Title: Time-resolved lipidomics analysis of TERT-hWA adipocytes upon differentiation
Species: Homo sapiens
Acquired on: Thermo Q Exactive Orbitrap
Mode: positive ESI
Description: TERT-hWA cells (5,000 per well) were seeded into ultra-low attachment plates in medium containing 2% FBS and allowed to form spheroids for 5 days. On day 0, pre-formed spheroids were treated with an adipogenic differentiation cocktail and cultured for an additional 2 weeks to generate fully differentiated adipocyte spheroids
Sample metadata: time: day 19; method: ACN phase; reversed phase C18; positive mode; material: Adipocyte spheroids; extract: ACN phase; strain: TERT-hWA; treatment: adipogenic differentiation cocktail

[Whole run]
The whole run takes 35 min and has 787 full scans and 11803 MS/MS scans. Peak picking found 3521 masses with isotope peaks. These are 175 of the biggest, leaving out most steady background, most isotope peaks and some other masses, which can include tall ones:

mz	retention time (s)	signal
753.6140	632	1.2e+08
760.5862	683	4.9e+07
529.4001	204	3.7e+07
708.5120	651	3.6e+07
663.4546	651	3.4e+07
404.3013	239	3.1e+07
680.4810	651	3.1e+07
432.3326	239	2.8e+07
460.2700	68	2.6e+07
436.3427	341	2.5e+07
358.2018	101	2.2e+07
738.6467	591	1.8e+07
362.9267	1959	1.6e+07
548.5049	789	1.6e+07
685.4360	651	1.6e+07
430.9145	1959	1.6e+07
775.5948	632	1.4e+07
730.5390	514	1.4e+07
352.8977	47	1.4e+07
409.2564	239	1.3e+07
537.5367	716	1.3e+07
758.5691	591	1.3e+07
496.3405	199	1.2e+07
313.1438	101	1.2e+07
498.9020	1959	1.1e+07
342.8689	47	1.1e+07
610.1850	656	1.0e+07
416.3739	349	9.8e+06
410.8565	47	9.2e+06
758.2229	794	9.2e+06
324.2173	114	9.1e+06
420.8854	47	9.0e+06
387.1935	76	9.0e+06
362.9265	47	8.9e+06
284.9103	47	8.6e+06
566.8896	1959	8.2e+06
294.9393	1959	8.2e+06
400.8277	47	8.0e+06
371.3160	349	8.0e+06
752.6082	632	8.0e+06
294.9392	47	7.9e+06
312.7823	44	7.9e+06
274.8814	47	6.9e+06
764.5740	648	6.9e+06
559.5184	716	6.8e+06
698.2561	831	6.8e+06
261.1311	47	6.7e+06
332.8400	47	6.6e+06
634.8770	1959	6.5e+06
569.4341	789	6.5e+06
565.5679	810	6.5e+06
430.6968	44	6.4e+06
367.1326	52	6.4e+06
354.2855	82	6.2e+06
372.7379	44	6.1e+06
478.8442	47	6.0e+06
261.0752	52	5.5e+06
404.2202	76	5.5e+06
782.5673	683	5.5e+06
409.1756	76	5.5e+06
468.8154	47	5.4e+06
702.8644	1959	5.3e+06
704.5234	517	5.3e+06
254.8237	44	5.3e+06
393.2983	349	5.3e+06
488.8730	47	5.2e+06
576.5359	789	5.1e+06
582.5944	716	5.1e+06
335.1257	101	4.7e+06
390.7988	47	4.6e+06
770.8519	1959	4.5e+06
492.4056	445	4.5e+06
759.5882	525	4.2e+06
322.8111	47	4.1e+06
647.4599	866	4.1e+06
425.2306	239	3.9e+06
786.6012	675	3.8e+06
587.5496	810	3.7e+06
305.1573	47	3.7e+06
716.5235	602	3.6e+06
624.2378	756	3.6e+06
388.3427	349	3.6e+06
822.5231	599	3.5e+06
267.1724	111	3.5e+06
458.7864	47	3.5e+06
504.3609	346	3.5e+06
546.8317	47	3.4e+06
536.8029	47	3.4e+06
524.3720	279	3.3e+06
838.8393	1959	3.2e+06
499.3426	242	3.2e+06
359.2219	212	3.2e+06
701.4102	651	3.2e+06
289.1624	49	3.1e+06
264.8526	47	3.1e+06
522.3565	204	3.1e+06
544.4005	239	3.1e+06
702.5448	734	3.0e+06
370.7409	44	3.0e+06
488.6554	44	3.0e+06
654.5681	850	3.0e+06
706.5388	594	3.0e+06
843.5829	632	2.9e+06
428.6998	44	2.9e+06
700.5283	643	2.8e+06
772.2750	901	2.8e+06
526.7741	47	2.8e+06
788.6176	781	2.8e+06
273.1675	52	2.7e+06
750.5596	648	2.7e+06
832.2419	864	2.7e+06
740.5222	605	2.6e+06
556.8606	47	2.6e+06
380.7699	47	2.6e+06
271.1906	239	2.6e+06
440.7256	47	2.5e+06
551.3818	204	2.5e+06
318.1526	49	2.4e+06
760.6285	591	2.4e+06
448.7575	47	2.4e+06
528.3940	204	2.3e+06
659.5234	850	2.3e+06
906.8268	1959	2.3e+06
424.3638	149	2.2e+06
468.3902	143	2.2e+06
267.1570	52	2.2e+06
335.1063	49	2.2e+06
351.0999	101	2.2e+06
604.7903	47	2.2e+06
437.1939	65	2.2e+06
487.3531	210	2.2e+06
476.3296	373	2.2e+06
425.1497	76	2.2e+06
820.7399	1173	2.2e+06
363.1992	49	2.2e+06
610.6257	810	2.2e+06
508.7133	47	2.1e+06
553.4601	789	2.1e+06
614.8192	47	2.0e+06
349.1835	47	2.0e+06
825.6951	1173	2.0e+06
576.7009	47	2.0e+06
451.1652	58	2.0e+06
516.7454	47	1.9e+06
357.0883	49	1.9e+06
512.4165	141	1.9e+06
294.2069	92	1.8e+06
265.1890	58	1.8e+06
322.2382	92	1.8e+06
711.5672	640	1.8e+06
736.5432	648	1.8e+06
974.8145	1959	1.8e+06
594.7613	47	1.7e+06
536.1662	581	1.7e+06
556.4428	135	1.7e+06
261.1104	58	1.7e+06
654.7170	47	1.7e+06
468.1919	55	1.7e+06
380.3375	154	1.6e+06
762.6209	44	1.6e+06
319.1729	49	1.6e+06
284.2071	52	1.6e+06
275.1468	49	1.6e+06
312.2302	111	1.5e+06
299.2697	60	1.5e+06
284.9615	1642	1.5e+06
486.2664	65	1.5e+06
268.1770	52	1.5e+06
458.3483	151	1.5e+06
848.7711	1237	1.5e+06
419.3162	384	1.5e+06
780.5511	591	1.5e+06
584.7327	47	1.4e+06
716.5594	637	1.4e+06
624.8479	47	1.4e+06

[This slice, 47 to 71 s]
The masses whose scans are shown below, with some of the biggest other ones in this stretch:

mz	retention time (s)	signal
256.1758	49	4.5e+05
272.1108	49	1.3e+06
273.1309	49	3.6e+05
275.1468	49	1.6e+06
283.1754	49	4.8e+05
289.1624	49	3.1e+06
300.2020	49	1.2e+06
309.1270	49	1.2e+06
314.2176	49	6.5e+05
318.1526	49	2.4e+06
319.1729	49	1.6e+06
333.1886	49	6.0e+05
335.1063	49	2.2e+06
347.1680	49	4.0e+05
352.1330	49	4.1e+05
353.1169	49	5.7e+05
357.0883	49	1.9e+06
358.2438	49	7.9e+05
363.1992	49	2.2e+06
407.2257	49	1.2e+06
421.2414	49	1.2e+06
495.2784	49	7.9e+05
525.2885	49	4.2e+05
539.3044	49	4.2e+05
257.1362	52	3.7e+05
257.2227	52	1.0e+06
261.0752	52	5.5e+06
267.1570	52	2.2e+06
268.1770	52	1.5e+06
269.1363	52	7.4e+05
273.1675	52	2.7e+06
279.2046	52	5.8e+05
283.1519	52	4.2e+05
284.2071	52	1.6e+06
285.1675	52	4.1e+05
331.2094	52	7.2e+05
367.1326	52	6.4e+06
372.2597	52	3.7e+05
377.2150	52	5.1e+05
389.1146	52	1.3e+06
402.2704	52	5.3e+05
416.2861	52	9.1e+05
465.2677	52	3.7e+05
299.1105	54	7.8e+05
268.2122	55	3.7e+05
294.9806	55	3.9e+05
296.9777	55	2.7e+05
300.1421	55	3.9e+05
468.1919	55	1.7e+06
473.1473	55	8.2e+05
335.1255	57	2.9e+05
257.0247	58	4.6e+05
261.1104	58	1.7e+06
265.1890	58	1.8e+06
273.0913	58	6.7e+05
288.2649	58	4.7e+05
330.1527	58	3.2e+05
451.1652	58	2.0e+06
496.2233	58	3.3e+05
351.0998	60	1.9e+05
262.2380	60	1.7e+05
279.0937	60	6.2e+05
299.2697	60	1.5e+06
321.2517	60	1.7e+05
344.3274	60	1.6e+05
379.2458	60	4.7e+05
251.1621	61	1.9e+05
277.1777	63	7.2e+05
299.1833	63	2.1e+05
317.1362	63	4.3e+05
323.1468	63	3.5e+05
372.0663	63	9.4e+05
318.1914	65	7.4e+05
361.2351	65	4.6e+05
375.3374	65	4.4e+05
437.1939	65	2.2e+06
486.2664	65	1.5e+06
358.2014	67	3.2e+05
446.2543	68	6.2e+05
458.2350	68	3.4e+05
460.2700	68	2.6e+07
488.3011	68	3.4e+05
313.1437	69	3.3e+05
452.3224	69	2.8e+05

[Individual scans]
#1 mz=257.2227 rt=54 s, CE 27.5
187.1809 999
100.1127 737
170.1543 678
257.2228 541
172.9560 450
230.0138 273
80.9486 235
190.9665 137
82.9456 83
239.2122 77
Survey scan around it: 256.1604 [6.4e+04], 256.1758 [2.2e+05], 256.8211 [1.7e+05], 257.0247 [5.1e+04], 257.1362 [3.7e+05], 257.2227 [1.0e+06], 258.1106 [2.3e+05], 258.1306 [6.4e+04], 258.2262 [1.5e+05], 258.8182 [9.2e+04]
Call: Likely formula C14H28N2O2 ([M+H]+, ion C14H29N2O2+).
Assigned peaks: 100.1127 C6H14N+ | 170.1543 C10H20NO+ loss of C4H9NO | 187.1809 C10H23N2O+ loss of C4H6O | 239.2122 C14H27N2O+ loss of H2O | 257.2228 C14H29N2O2+ precursor

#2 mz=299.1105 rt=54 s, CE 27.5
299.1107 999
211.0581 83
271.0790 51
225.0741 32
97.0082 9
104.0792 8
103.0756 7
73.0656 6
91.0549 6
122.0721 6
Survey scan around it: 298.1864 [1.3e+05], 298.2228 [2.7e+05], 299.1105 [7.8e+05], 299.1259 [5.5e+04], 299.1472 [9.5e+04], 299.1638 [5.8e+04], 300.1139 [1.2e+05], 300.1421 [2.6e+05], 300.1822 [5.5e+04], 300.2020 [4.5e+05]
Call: [M+Na]+ of C12H20O7, probably Triethyl citrate, CCOC(=O)CC(O)(CC(=O)OCC)C(=O)OCC. Class: Carboxylic acids and derivatives.
Structure candidates for C12H20O7 [M+Na]+, most likely first: Triethyl citrate, CCOC(=O)CC(O)(CC(=O)OCC)C(=O)OCC, p=0.89 | something else, p=0.11
Assigned peaks: 73.0656 C4H9O+ | 91.0549 C7H7+ | 103.0756 C5H11O2+ | 211.0581 C8H12NaO5+ loss of C4H8O2 | 225.0741 C9H14NaO5+ loss of C3H6O2 | 271.0790 C10H16NaO7+ loss of C2H4 | 299.1107 C12H20NaO7+ precursor

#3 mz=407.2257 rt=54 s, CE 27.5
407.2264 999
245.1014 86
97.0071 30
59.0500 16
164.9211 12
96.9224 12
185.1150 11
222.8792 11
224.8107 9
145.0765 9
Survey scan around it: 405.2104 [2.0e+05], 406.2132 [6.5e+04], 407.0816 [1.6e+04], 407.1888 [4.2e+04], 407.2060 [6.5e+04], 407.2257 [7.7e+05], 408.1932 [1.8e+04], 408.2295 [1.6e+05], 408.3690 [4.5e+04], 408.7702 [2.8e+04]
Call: Best ion formula, uncertain: C17H36NaO9+. Another ion of the same compound would help confirm this.

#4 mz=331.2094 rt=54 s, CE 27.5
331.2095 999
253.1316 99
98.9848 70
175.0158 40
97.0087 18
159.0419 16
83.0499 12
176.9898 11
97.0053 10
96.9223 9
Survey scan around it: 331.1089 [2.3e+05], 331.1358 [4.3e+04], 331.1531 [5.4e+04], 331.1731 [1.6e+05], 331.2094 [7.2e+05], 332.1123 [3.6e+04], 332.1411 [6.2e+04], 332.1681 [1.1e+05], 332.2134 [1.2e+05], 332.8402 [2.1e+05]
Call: Ion formula C15H32NaO6+; adduct and structure open. Another ion of the same compound would help confirm this.

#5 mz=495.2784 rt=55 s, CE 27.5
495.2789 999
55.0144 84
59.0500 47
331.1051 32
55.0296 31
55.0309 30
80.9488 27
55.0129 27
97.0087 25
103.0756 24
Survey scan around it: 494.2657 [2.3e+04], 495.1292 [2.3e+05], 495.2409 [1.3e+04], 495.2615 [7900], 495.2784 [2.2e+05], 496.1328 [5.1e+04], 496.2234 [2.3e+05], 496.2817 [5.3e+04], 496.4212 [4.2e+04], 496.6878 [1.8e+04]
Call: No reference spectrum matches. No confident formula. By mass alone: 103.0756 C5H11O2+, 55.0296 C2H3N2+. The spectrum may be mixed.

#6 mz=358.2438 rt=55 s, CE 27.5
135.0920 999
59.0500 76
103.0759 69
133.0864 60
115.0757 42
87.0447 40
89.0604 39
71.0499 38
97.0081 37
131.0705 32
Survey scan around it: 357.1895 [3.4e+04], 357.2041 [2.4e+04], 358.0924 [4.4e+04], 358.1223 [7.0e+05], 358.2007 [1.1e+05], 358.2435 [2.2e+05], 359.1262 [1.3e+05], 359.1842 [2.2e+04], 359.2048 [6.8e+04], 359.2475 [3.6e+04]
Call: Best ion formula, uncertain: C15H36NO8+. This spectrum alone may not be enough to confirm it. The spectrum may be mixed.

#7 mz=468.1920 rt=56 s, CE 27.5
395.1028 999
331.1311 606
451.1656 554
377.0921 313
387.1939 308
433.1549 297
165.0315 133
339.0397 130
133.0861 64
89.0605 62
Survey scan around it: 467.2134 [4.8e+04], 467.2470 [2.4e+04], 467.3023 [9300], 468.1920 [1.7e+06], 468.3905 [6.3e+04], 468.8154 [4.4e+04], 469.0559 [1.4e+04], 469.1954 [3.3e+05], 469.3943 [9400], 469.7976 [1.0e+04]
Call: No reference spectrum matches. No confident formula. Precursor loses NH3 to 451.1656, H2O + NH3 to 433.1549. By mass alone: 133.0861 C6H13O3+.

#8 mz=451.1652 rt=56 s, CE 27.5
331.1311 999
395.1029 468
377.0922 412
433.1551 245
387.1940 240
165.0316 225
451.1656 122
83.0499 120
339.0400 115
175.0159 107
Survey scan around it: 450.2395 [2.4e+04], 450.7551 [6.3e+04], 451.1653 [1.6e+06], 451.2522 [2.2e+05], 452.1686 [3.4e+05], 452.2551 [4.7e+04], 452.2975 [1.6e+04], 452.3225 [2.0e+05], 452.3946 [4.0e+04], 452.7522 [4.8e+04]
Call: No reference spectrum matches. Candidate ion formulas, none certain: C19H33O8P2+ 0.89. Top candidate: [M+H]+ of C19H32O8P2. If C19H33O8P2+: fragment formulas: 433.1551 C19H31O7P2+, 395.1029 C15H25O8P2+, 377.0922 C15H23O7P2+, 339.0400 C11H17O8P2+, 175.0159 C6H8O4P+, 165.0316 C5H10O4P+, 83.0499 C5H7O+. Precursor loses H2O to 433.1551, C4H8 to 395.1029.

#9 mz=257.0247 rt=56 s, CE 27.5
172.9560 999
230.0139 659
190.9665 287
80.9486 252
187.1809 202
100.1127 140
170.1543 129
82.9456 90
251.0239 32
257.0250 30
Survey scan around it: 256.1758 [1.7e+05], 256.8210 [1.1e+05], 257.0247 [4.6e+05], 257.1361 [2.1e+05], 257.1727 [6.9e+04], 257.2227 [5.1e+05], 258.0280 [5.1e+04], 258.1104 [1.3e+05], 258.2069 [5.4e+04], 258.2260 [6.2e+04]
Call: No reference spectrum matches. Candidate ion formulas, none certain: C11H11Cl2N2O+ 0.83. Top candidate: [M+H]+ of C11H10Cl2N2O. If C11H11Cl2N2O+: peaks explained: 230.0139 C10H10Cl2NO+, 172.9560 C7H3Cl2O+, 82.9456 CHCl2+. Precursor loses HCN to 230.0139. The spectrum may be mixed.

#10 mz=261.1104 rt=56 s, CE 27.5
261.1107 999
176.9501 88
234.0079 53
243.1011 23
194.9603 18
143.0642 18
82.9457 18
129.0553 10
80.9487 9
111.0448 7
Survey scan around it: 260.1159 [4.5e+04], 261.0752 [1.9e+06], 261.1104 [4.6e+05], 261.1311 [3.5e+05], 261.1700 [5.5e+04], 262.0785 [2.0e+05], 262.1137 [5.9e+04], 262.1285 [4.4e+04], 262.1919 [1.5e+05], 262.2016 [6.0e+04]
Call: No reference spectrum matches. No confident formula. By mass alone: 129.0553 C6H9O3+, 111.0448 C6H7O2+. The spectrum may be mixed.

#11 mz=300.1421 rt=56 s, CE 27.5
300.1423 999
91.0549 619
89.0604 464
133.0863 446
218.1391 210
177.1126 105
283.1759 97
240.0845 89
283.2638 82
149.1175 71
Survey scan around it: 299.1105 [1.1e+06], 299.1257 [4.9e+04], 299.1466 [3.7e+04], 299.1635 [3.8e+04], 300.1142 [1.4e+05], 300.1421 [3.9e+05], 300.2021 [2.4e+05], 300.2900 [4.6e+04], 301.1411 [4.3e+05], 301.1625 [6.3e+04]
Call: Best ion formula, uncertain: C12H23NNaO6+. Another ion of the same compound would help confirm this. The spectrum may be mixed.
Assigned peaks: 89.0604 C4H9O2+ | 91.0549 C7H7+ | 133.0863 C6H13O3+ | 149.1175 C7H17O3+ | 177.1126 C8H17O4+ | 218.1391 C10H20NO4+ loss of C2H3NaO2 | 240.0845 C9H15NNaO5+ loss of C3H8O | 300.1423 C12H23NNaO6+ precursor

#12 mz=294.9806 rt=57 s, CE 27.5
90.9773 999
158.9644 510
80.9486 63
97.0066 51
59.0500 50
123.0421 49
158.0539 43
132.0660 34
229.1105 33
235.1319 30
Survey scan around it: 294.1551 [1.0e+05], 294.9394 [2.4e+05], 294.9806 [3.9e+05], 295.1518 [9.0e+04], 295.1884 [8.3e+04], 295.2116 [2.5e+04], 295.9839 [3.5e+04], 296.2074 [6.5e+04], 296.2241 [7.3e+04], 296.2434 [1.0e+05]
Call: Reads as inorganic or metal-containing ion. The spectrum may be mixed.

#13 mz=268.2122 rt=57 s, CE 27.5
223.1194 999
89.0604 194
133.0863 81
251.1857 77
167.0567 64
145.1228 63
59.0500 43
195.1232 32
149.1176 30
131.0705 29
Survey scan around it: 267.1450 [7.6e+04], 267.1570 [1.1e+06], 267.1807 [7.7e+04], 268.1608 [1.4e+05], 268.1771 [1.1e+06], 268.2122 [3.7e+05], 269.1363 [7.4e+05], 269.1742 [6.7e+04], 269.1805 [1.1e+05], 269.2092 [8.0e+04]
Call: Ion formula C12H30NO5+; adduct and structure open. Much of the strong signal is not assigned to this ion. The spectrum may be mixed.

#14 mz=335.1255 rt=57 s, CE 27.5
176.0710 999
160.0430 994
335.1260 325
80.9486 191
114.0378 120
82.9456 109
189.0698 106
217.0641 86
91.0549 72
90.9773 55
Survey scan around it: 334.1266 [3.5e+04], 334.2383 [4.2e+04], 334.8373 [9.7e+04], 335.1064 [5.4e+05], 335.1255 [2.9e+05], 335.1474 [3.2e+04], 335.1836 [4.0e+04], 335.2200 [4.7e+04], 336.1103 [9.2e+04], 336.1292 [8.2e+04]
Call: Ion formula C19H20NaO4+; adduct and structure open. Another ion of the same compound would help confirm this. Much of the strong signal is not assigned to this ion. The spectrum may be mixed.

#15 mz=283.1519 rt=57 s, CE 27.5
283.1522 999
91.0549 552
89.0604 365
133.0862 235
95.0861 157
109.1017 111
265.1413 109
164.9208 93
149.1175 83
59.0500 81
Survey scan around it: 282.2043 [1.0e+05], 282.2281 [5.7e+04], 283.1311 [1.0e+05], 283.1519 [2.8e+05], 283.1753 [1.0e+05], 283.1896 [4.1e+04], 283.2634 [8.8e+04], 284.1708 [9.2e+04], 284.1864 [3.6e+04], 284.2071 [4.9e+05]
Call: Best ion formula, uncertain: C13H24NaO5+. A better scan would help confirm this. The spectrum may be mixed.
Assigned peaks: 59.0500 C3H7O+ | 89.0604 C4H9O2+ | 91.0549 C7H7+ | 95.0861 C7H11+ | 109.1017 C8H13+ | 133.0862 C6H13O3+ | 149.1175 C7H17O3+ | 265.1413 C13H22NaO4+ loss of H2O | 283.1522 C13H24NaO5+ precursor

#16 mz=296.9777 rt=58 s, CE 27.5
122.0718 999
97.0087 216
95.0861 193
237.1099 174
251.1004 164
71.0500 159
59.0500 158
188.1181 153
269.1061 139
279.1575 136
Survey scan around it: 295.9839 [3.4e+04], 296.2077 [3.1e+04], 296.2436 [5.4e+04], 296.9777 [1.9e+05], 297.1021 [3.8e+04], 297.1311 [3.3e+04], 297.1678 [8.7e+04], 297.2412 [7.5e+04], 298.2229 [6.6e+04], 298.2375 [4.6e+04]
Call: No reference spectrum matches. No confident formula. By mass alone: 95.0861 C7H11+. The spectrum may be mixed.

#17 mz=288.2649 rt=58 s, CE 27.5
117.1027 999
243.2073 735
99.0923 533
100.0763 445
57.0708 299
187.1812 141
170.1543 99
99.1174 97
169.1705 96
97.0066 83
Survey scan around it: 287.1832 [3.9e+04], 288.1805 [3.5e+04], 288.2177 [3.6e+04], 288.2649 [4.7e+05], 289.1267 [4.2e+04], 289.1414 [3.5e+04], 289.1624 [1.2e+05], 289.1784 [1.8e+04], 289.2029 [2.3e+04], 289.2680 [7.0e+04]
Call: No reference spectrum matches. Candidate ion formulas, none certain: C15H34N3O2+ 0.71. Top candidate: [M+H]+ of C15H33N3O2. If C15H34N3O2+: fragment formulas: 243.2073 C13H27N2O2+, 187.1812 C10H23N2O+, 170.1543 C10H20NO+, 169.1705 C10H21N2+, 117.1027 C5H13N2O+, 100.0763 C5H10NO+, 99.1174 C7H15+, 99.0923 C5H11N2+, 57.0708 C4H9+. Precursor loses C2H7N to 243.2073.

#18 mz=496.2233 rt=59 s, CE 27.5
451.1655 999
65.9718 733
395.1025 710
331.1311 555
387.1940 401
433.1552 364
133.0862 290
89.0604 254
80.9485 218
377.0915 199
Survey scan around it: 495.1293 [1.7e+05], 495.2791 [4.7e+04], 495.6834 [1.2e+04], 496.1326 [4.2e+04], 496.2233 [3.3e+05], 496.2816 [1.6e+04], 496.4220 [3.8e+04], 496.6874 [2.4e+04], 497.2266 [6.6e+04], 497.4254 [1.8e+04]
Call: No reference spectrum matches. No confident formula. Precursor loses C2H7N to 451.1655. By mass alone: 133.0862 C6H13O3+, 89.0604 C4H9O2+. Often a marker: 133.0862 (polyethylene glycol unit), 89.0604 (polyethylene glycol unit); isomers are possible.

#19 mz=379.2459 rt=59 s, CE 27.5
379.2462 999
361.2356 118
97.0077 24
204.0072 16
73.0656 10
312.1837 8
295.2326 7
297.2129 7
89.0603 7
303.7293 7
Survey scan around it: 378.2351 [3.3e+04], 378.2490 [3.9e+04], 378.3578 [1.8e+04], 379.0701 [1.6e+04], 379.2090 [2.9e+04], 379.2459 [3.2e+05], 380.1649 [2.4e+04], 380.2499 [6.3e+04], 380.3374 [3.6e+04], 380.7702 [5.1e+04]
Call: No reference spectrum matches. No confident formula. Precursor loses H2O to 361.2356. By mass alone: 89.0603 C4H9O2+.

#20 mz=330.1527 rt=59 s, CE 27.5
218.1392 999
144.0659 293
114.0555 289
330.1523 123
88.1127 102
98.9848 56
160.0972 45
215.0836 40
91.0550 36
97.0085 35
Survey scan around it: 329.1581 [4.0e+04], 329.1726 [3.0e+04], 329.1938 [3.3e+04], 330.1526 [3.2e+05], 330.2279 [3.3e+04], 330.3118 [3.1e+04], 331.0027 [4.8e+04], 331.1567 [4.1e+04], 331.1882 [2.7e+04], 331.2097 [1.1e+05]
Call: Likely formula C13H25NO7 ([M+Na]+, ion C13H25NNaO7+). Another ion of the same compound would help confirm this.
Assigned peaks: 88.1127 C5H14N+ | 114.0555 C5H8NO2+ | 144.0659 C6H10NO3+ | 160.0972 C7H14NO3+ | 218.1392 C10H20NO4+ | 330.1523 C13H25NNaO7+ precursor

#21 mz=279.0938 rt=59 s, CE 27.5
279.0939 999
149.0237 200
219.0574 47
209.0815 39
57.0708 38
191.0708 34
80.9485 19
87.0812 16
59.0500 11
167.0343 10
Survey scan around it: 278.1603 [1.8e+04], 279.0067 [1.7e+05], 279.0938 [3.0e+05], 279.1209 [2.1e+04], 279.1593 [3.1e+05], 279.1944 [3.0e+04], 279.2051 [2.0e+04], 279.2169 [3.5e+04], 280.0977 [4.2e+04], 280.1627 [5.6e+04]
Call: Ion formula C18H16OP+; adduct and structure open. A better scan would help confirm this. The spectrum may be mixed.

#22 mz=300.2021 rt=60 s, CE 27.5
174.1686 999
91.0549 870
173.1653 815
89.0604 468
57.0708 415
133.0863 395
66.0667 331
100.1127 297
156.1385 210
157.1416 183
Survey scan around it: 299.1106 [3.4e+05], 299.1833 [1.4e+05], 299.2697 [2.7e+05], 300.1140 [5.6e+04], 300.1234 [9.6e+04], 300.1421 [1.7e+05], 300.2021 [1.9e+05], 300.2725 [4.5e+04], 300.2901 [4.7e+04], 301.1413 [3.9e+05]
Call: Ion formula C12H30NO7+; adduct and structure open. Another ion of the same compound would help confirm this. The spectrum may be mixed.

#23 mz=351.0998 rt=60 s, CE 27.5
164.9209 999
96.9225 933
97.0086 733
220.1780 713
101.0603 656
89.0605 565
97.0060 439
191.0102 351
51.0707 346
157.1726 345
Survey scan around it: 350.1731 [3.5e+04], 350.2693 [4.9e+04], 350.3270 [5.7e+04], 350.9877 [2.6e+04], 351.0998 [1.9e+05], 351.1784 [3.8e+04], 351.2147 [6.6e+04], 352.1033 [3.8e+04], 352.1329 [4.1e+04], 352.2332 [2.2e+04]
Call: Ion formula C19H20KO4+; adduct and structure open. Another ion of the same compound would help confirm this. The spectrum may be mixed.

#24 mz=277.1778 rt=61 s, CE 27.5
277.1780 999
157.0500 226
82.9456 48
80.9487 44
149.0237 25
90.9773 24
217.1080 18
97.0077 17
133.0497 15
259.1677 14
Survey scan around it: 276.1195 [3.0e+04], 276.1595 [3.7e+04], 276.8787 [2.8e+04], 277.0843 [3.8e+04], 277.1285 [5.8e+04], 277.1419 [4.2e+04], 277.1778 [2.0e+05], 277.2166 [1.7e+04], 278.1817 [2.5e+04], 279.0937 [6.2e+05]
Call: Ion formula C15H26NaO3+; adduct and structure open. Another ion of the same compound would help confirm this. The spectrum may be mixed.

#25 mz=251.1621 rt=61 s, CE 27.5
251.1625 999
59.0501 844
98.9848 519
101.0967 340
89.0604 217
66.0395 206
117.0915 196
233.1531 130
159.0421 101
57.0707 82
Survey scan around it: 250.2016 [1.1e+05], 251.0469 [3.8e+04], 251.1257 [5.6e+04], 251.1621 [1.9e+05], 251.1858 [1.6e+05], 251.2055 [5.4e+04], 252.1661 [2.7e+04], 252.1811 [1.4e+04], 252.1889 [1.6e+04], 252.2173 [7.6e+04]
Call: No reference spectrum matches. No confident formula. By mass alone: 117.0915 C6H13O2+, 101.0967 C6H13O+, 89.0604 C4H9O2+. Often a marker: 89.0604 (polyethylene glycol unit); isomers are possible. The spectrum may be mixed.

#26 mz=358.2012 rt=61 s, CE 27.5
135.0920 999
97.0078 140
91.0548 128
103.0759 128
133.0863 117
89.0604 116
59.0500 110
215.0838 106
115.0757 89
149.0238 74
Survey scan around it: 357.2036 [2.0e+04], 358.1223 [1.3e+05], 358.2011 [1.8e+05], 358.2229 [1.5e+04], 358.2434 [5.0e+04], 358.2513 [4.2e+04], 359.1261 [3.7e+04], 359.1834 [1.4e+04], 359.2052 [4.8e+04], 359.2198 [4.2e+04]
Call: Best ion formula, uncertain: C21H28NO4+. A better scan would help confirm this. The spectrum may be mixed.

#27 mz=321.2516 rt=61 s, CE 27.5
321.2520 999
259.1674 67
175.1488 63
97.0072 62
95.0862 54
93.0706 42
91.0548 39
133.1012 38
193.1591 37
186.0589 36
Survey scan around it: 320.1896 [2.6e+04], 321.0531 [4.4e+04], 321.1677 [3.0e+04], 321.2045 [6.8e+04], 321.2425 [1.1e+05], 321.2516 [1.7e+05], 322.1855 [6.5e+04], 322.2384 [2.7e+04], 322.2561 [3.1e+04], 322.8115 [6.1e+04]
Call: Likely formula C17H34N2O2 ([M+Na]+, ion C17H34N2NaO2+). Another ion of the same compound would help confirm this. The spectrum may be mixed.
Assigned peaks: 91.0548 C7H7+ | 93.0706 C7H9+ | 95.0862 C7H11+ | 133.1012 C10H13+ | 175.1488 C13H19+ | 193.1591 C13H21O+ | 321.2520 C17H34N2NaO2+ precursor

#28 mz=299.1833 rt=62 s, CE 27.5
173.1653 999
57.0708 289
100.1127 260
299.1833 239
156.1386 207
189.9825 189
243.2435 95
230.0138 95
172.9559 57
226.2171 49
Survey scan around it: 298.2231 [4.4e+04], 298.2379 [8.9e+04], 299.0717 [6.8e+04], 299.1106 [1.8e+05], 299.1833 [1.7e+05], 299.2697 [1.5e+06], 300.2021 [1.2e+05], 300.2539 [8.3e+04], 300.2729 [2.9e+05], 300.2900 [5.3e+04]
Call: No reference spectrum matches. Candidate ion formulas, none certain: C12H23N6O3+ 0.26. By mass alone: 173.1653 C9H21N2O+, 156.1386 C9H18NO+, 100.1127 C6H14N+. The spectrum may be mixed.

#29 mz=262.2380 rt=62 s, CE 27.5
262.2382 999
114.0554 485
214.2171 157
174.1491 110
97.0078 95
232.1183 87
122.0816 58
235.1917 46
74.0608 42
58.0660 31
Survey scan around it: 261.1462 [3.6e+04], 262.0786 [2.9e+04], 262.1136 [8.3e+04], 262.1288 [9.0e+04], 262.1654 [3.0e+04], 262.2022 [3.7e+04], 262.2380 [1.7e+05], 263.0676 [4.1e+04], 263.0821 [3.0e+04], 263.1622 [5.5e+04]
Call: Best ion formula, uncertain: C14H32NO3+. The spectrum may be mixed.

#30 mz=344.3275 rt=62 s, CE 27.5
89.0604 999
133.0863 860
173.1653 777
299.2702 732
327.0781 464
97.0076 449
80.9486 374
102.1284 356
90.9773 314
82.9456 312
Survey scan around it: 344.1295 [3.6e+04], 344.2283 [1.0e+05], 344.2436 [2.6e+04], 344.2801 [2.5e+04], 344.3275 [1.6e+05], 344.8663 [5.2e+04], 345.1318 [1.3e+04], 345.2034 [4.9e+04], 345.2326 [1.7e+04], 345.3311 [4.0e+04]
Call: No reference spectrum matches. No confident formula. Precursor loses C2H7N to 299.2702. By mass alone: 173.1653 C9H21N2O+, 133.0863 C6H13O3+, 102.1284 C6H16N+, 89.0604 C4H9O2+. Often a marker: 133.0863 (polyethylene glycol unit), 89.0604 (polyethylene glycol unit); isomers are possible. The spectrum may be mixed.

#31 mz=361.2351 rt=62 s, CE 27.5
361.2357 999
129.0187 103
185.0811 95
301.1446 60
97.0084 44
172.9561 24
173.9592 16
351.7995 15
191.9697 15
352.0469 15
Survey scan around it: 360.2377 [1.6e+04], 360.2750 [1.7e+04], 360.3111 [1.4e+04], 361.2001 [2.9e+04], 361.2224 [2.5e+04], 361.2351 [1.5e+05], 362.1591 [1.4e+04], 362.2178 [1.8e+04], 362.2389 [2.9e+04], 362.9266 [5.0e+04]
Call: Best ion formula, uncertain: C20H34NaO4+. Another ion of the same compound would help confirm this.

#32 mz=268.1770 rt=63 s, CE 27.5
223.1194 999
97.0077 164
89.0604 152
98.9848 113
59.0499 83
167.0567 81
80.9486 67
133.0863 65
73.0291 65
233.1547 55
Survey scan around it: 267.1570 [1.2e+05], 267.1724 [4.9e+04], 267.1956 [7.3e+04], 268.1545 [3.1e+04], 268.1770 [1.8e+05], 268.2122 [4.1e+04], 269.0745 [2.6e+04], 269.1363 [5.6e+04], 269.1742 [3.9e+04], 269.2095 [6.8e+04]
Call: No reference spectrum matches. Candidate ion formulas, none certain: C12H22N5O2+ 0.17. Precursor loses C2H7N to 223.1194. By mass alone: 167.0567 C6H7N4O2+, 133.0863 C6H13O3+, 89.0604 C4H9O2+. Often a marker: 89.0604 (polyethylene glycol unit); isomers are possible.

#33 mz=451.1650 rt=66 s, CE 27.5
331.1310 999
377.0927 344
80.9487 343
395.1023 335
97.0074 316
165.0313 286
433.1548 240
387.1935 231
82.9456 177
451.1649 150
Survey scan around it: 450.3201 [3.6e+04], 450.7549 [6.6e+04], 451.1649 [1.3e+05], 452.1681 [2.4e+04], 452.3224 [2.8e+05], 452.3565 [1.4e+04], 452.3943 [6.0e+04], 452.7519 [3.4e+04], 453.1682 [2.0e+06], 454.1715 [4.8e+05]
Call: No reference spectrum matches. No confident formula. Precursor loses H2O to 433.1548, C4H8 to 395.1023.

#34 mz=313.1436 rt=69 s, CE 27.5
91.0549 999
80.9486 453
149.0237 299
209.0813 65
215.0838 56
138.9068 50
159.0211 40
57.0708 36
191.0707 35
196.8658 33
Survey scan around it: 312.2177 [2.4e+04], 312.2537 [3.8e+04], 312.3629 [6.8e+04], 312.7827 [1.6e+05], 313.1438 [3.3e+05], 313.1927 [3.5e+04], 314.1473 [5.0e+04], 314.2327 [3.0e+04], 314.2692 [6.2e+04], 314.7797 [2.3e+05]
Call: Likely Benzyl butyl phthalate, CCCCOC(=O)c1ccccc1C(=O)OCc1ccccc1 or a close isomer (C19H20O4, [M+H]+). Class: Benzene and substituted derivatives.
Assigned peaks: 91.0549 C7H7+ | 149.0237 C8H5O3+ | 209.0813 C11H13O4+

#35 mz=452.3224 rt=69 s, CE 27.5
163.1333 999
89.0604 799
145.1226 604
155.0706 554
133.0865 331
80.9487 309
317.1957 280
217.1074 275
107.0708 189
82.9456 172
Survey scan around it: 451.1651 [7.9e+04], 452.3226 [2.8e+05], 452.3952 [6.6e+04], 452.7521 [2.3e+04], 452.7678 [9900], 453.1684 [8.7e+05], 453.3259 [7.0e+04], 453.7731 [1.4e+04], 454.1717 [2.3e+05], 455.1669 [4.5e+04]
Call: [M+NH4]+ of C22H42O8, probably Bis[2-(2-butoxyethoxy)ethyl] hexandioate, CCCCOCCOCCOC(=O)CCCCC(=O)OCCOCCOCCCC.
Structure candidates for C22H42O8 [M+NH4]+, most likely first: Bis[2-(2-butoxyethoxy)ethyl] hexandioate, CCCCOCCOCCOC(=O)CCCCC(=O)OCCOCCOCCCC, p=0.70 | something else, p=0.30
Assigned peaks: 89.0604 C4H9O2+ | 107.0708 C4H11O3+ | 133.0865 C6H13O3+ | 145.1226 C8H17O2+ (*CCOCCOCCCC) | 155.0706 C8H11O3+ | 163.1333 C8H19O3+ (*OCCOCCOCCCC) | 217.1074 C10H17O5+

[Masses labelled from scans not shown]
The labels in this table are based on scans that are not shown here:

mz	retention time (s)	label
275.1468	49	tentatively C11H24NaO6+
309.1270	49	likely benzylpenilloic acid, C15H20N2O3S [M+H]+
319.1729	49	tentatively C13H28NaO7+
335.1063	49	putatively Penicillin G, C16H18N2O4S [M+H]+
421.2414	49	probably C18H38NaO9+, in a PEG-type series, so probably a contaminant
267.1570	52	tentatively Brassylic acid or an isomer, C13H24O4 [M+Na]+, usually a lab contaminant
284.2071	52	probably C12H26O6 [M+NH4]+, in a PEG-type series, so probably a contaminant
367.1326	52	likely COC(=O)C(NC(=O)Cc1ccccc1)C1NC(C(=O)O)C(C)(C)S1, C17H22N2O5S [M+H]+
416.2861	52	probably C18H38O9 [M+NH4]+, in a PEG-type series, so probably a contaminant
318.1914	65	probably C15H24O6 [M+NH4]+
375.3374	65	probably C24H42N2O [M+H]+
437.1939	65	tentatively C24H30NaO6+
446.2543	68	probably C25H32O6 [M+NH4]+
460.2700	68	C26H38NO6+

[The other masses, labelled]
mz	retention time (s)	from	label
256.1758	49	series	probably a PEG-type polymer or detergent, one of a series with steps of C2H4O
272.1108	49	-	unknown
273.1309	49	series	probably a PEG-type polymer or detergent, one of a series with steps of C2H4O
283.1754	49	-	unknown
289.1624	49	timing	probably [M+Na]+ of the molecule that gives 284.2071 (C12H26O6), in a PEG-type series, so probably a contaminant
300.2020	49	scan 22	probably C12H30NO7+ (the spectrum may be mixed), in a PEG-type series, so probably a contaminant
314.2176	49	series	probably a PEG-type polymer or detergent, one of a series with steps of C2H4O
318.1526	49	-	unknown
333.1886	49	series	probably a PEG-type polymer or detergent, one of a series with steps of C2H4O
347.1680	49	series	probably a PEG-type polymer or detergent, one of a series with steps of C2H4O
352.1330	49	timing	probably [M+NH4]+ of the molecule that gives 335.1063 (putatively Penicillin G)
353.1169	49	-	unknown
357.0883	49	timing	probably [M+Na]+ of the molecule that gives 335.1063 (putatively Penicillin G)
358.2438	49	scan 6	tentatively C15H36NO8+ (the spectrum may be mixed), in a PEG-type series, so probably a contaminant
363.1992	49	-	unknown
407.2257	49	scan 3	tentatively C17H36NaO9+
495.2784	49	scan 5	unknown
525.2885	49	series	probably a PEG-type polymer or detergent, one of a series with steps of C2H4O
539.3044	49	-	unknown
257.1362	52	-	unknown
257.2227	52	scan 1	probably C14H28N2O2 [M+H]+
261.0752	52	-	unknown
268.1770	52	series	probably a PEG-type polymer or detergent, one of a series with steps of C2H4O
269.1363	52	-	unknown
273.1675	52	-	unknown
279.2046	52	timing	probably [M+Na]+ of the molecule that gives 257.2227 (C14H28N2O2)
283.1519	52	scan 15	tentatively C13H24NaO5+ (the spectrum may be mixed)
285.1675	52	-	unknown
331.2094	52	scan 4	probably C15H32NaO6+
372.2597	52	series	probably a PEG-type polymer or detergent, one of a series with steps of C2H4O
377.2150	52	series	probably a PEG-type polymer or detergent, one of a series with steps of C2H4O
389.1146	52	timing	probably [M+Na]+ of the molecule that gives 367.1326 (C17H22N2O5S)
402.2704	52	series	probably a PEG-type polymer or detergent, one of a series with steps of C2H4O
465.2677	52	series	probably a PEG-type polymer or detergent, one of a series with steps of C2H4O
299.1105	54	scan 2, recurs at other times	likely Triethyl citrate, C12H20O7 [M+Na]+, usually a lab contaminant (perhaps background, or a peak's tail)
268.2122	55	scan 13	probably C12H30NO5+ (the spectrum may be mixed)
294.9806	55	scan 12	probably an inorganic or metal-containing ion
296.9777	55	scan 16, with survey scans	probably an isotope peak of 294.9806
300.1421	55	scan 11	tentatively C12H23NNaO6+ (the spectrum may be mixed)
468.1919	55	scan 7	unknown
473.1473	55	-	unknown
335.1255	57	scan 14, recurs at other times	probably C19H20NaO4+ (the spectrum may be mixed) (perhaps background, or a peak's tail)
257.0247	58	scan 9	unknown
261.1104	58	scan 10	unknown
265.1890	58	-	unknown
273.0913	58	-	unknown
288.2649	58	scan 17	unknown
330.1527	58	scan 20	probably C13H25NO7 [M+Na]+
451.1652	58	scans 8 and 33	unknown
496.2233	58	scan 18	unknown
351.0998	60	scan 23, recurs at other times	probably C19H20KO4+ (the spectrum may be mixed) (perhaps background, or a peak's tail)
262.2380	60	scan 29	tentatively C14H32NO3+ (the spectrum may be mixed)
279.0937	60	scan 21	probably C18H16OP+ (the spectrum may be mixed)
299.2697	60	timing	probably [M+H]+ of the molecule that gives 321.2517 (C17H34N2O2)
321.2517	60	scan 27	probably C17H34N2O2 [M+Na]+ (the spectrum may be mixed)
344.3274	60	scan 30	unknown
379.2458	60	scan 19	unknown
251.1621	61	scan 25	unknown
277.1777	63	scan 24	probably C15H26NaO3+ (the spectrum may be mixed)
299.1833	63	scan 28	unknown
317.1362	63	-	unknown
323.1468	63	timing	probably [M+Na]+ of the molecule that gives 318.1914 (C15H24O6)
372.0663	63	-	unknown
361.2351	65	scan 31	tentatively C20H34NaO4+
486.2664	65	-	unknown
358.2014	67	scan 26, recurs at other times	tentatively C21H28NO4+ (the spectrum may be mixed) (perhaps background, or a peak's tail)
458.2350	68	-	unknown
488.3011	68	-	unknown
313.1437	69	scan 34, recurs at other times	likely Benzyl butyl phthalate or an isomer, C19H20O4 [M+H]+, usually a lab contaminant (perhaps background, or a peak's tail)
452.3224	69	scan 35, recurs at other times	likely Bis[2-(2-butoxyethoxy)ethyl] hexandioate, C22H42O8 [M+NH4]+, usually a lab contaminant (perhaps background, or a peak's tail)

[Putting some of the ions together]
- At 49 s, 3 masses probably come from one molecule, putatively Penicillin G (C16H18N2O4S): 335.1063 [M+H]+, 357.0883 [M+Na]+ and 352.1330 [M+NH4]+.
- At 52 s, 2 masses probably come from one molecule, likely COC(=O)C(NC(=O)Cc1ccccc1)C1NC(C(=O)O)C(C)(C)S1 (C17H22N2O5S): 367.1326 [M+H]+ and 389.1146 [M+Na]+.
- At 52 s, 2 masses probably come from one molecule, C14H28N2O2: 257.2227 [M+H]+ and 279.2046 [M+Na]+.
- At 52 s, 2 masses probably come from one molecule, C12H26O6, in a PEG-type series, so probably a contaminant: 284.2071 [M+NH4]+ and 289.1624 [M+Na]+.
- At 60 s, 2 masses probably come from one molecule, C17H34N2O2: 321.2517 [M+Na]+ and 299.2697 [M+H]+.
- At 65 s, 2 masses probably come from one molecule, C15H24O6: 318.1914 [M+NH4]+ and 323.1468 [M+Na]+.